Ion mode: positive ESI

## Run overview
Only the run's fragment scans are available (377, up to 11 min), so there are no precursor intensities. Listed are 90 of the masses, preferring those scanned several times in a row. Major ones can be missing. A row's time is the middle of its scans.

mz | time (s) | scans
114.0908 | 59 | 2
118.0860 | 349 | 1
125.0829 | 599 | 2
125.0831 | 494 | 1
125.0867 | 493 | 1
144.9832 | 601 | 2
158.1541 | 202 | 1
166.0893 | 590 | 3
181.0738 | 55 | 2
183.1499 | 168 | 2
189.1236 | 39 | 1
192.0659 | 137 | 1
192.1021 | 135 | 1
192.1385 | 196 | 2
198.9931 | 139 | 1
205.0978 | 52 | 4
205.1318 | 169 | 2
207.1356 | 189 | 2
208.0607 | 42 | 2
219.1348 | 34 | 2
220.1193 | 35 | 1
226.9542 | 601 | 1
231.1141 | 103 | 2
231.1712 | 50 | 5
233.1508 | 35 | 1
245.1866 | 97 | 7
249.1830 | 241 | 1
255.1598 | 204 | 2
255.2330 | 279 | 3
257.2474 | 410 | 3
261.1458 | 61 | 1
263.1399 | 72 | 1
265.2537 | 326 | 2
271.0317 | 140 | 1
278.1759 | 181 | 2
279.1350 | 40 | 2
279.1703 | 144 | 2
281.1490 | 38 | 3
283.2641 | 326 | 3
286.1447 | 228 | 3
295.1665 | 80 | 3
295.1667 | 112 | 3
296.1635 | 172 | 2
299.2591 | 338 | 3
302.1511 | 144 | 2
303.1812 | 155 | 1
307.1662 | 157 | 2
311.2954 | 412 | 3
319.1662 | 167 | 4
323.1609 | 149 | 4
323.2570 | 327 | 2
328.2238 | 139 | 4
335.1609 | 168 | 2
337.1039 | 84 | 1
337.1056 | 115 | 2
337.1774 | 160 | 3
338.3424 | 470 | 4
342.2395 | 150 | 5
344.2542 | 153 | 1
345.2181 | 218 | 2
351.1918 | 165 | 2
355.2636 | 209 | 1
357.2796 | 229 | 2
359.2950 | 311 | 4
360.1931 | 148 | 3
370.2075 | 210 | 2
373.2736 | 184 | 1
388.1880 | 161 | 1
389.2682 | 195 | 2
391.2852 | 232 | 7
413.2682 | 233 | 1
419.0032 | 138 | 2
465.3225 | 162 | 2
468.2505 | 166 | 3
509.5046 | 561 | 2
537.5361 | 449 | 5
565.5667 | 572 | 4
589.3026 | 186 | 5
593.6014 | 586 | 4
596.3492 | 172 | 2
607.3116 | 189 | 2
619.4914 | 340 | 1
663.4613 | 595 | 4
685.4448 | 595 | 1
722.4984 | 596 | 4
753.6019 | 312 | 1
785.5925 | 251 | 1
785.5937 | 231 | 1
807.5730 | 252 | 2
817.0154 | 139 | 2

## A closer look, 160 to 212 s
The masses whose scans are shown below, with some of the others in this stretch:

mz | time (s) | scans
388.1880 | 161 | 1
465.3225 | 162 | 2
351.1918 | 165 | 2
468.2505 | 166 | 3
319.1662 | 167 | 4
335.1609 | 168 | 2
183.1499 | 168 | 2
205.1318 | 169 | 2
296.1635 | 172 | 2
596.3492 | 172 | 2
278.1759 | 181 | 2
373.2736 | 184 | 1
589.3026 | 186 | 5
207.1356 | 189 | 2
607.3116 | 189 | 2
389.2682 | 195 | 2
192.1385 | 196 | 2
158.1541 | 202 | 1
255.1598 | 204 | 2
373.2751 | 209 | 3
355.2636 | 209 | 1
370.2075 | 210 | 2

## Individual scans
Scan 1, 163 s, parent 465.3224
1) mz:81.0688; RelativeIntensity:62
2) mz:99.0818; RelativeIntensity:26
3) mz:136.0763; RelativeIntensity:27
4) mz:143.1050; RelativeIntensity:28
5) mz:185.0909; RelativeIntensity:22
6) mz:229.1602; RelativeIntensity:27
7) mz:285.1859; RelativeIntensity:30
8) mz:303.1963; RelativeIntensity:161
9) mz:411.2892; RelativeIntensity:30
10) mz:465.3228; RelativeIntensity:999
Ion formula probably C27H45O6+.

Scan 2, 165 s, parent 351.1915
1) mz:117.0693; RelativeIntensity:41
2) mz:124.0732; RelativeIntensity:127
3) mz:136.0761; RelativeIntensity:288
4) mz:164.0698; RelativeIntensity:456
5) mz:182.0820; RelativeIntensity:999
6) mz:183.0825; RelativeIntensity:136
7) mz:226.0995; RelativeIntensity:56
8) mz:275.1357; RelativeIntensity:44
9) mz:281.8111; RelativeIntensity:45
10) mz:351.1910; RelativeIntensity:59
Likely formula C18H26N2O5 ([M+H]+, ion C18H27N2O5+). A better scan would help confirm this.
Fragment ions:
351.1910: precursor
182.0820: C9H12NO3+
164.0698: C9H10NO2+
136.0761: C8H10NO+
117.0693: C9H9+

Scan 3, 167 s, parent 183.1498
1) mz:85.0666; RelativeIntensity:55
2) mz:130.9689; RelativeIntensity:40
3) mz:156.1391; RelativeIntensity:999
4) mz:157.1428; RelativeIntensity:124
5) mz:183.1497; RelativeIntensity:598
Likely formula C10H18N2O ([M+H]+, ion C10H19N2O+). A better scan would help confirm this.
Fragment ions:
183.1497: precursor
156.1391: C9H18NO+ (loss of HCN)

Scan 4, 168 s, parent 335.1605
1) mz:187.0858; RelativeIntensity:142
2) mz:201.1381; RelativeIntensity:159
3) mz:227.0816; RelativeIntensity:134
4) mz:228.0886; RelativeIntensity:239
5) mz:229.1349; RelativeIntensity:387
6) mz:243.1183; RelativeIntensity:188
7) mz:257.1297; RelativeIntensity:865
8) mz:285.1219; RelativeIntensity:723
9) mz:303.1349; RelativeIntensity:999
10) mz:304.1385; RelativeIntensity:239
Ion formula probably C17H23N2O5+.
Fragment ions:
303.1349: C16H19N2O4+ (loss of CH4O)
285.1219: C16H17N2O3+
257.1297: C15H17N2O2+ (loss of C2H6O3)
228.0886: C13H12N2O2+•
201.1381: C13H17N2+
187.0858: C11H11N2O+

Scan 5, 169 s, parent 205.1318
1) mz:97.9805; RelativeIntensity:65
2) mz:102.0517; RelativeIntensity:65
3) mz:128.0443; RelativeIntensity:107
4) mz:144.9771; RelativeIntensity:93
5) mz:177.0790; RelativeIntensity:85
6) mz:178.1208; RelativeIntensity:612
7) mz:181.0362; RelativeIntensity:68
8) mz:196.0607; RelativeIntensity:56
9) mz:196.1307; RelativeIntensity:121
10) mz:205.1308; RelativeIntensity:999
Elutes with scan 3, and the two masses fit one molecule, C10H18N2O, as [M+H]+ there and [M+Na]+ here. So this ion is probably C10H18N2NaO+.
Fragment ions:
205.1308: precursor
178.1208: C9H17NNaO+ (loss of HCN)

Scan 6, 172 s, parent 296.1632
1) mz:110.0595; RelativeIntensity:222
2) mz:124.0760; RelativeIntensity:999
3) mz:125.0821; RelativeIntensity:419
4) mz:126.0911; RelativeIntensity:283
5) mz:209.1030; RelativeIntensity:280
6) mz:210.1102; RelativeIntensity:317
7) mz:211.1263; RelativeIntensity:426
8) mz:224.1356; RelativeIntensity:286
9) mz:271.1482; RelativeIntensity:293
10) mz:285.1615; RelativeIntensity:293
Low-mass fragments fit 124.0760 C7H10NO+.

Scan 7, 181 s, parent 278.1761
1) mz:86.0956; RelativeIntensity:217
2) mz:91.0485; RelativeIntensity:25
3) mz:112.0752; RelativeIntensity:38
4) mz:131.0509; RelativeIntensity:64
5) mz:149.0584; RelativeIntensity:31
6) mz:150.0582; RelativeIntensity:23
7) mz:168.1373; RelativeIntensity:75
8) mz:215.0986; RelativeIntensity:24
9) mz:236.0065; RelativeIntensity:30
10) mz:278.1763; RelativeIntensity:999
Likely formula C16H23NO3 ([M+H]+, ion C16H24NO3+).
Fragment ions:
278.1763: precursor
168.1373: C10H18NO+
112.0752: C6H10NO+
86.0956: C5H12N+

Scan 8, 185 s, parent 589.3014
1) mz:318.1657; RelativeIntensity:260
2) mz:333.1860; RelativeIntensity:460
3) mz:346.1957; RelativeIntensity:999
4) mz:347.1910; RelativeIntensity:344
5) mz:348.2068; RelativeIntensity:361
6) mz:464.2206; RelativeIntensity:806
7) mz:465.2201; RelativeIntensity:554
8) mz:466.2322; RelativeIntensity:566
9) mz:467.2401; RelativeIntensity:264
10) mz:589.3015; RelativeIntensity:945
Likely formula C33H40N4O6 ([M+H]+, ion C33H41N4O6+). Likely class: Tetrapyrroles and derivatives.
Candidates for C33H40N4O6 [M+H]+, with the chance of each:
CC=C1C(=CC2=NC(=Cc3[nH]c(CC4NC(=O)C(CC)=C4C)c(C)c3CCC(=O)O)C(CCC(=O)O)=C2C)NC(=O)C1C (in silico), p=10%
other, p=90%
Fragment ions:
589.3015: precursor
467.2401: C28H35O6+
466.2322: C26H32N3O5+
348.2068: C22H26N3O+
347.1910: C14H27N4O6+
346.1957: C15H28N3O6+
333.1860: C23H25O2+
318.1657: C13H24N3O6+

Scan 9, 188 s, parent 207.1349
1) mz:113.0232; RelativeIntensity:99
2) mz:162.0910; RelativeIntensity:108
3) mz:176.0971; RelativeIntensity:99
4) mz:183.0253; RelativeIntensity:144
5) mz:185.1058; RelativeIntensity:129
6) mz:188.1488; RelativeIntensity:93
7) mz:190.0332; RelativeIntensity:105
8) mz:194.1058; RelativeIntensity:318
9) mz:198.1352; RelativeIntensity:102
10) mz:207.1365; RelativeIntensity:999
Ion formula probably C11H20NaO2+. This ion alone may not settle the call.

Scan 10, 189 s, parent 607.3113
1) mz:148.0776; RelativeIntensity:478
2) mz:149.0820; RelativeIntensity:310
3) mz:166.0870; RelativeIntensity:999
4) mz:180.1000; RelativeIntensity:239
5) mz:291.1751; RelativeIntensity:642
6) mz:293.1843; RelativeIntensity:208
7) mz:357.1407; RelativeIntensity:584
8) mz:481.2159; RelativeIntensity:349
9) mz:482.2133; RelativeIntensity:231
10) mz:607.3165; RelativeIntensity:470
Ion formula probably C33H43N4O7+. Likely class: Tetrapyrroles and derivatives. A better scan would help confirm this.
Fragment ions:
607.3165: precursor
482.2133: C25H30N4O6+•
357.1407: C14H21N4O7+
293.1843: C16H25N2O3+
291.1751: C21H23O+
166.0870: C9H12NO2+
149.0820: C7H9N4+

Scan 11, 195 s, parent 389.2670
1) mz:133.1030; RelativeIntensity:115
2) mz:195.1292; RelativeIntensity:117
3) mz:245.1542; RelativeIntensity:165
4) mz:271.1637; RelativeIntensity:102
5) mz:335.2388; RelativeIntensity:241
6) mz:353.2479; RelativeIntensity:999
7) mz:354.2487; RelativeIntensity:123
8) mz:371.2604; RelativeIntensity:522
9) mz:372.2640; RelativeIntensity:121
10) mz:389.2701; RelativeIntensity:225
Likely formula C24H36O4 ([M+H]+, ion C24H37O4+). Likely class: Steroids and steroid derivatives.
Candidates, with the chance of each:
3,12-Diketocholanic acid, CC(CCC(=O)O)C1CCC2C3CCC4CC(=O)CCC4(C)C3CC(=O)C12C as [M+H]+, p=12%
7-Ketodeoxycholic acid, CC(CCC(=O)O)C1CCC2C3C(=O)CC4CC(O)CCC4(C)C3CC(O)C12C as [M+H-H2O]+, p=4%
other, p=84%
Fragment ions:
389.2701: precursor
353.2479: C24H33O2+ (loss of 2 H2O)
335.2388: C24H31O+ (loss of 3 H2O)
245.1542: C16H21O2+

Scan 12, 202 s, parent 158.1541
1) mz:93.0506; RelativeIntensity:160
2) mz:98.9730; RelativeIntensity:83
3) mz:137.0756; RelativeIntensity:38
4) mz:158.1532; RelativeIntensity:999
Ion formula probably C9H20NO+.

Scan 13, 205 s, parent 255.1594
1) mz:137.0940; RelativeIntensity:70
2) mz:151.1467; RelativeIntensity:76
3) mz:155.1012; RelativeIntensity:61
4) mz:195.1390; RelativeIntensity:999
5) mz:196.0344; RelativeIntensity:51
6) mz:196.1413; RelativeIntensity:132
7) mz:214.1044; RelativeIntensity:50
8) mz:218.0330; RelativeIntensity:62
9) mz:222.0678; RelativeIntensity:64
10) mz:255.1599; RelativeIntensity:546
Ion formula probably C14H23O4+.
Fragment ions:
255.1599: precursor
195.1390: C12H19O2+ (loss of C2H4O2)

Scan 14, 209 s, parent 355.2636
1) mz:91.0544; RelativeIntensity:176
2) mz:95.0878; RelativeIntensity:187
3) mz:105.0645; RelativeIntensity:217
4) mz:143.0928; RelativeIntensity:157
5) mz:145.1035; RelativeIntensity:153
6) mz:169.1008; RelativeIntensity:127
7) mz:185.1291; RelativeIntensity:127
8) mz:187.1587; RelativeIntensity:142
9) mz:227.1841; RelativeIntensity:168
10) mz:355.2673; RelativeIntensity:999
Low-mass fragments fit 169.1008 C13H13+, 91.0544 C7H7+. Possible markers: 91.0544 (benzyl or tropylium).

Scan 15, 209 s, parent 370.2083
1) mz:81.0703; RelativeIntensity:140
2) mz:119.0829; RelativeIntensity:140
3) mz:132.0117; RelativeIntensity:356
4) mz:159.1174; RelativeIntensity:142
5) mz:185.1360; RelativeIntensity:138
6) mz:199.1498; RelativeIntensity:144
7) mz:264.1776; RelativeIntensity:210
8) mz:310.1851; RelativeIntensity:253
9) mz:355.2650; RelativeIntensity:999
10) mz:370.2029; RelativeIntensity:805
Mass differences fit C2H4O2 to 310.1851. Low-mass fragments fit 159.1174 C12H15+, 81.0703 C6H9+.

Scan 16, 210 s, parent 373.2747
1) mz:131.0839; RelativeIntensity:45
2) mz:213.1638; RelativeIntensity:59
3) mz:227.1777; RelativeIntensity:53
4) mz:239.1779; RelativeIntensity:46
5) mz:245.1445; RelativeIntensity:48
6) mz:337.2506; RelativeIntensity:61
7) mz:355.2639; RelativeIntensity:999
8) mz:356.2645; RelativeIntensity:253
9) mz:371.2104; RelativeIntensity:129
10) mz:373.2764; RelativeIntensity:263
Likely formula C24H36O3 ([M+H]+, ion C24H37O3+).
Candidates for C24H40O5 [M+H-2H2O]+, with the chance of each:
cholic acid, CC(CCC(=O)O)C1CCC2C3C(O)CC4CC(O)CCC4(C)C3CC(O)C12C, p=11%
other, p=89%
Fragment ions:
373.2764: precursor
355.2639: C24H35O2+ (loss of H2O)
337.2506: C24H33O+ (loss of 2 H2O)
239.1779: C18H23+
227.1777: C17H23+
213.1638: C16H21+

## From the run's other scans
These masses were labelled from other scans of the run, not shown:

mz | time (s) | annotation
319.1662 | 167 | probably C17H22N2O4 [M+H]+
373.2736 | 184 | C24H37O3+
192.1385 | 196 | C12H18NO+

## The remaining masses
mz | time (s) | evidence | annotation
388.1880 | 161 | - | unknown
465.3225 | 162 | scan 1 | tentatively C27H45O6+
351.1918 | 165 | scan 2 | probably C18H26N2O5 [M+H]+
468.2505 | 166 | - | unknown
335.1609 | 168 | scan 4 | tentatively C17H23N2O5+
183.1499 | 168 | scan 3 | probably C10H18N2O [M+H]+
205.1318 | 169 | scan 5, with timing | probably [M+Na]+ of the molecule that gives 183.1499 (C10H18N2O)
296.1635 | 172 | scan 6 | unknown
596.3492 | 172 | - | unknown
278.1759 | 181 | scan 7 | probably C16H23NO3 [M+H]+
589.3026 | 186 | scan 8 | probably C33H40N4O6 [M+H]+
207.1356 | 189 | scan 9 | tentatively C11H20NaO2+
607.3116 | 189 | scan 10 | tentatively C33H43N4O7+
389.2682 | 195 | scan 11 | probably C24H36O4 [M+H]+
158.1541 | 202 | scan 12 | tentatively C9H20NO+
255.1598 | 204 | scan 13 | tentatively C14H23O4+
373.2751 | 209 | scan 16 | probably C24H36O3 [M+H]+
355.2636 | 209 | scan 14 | unknown
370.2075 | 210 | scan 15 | unknown

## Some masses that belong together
- At 168 s, 2 masses probably come from one molecule, C10H18N2O: 183.1499 [M+H]+ and 205.1318 [M+Na]+.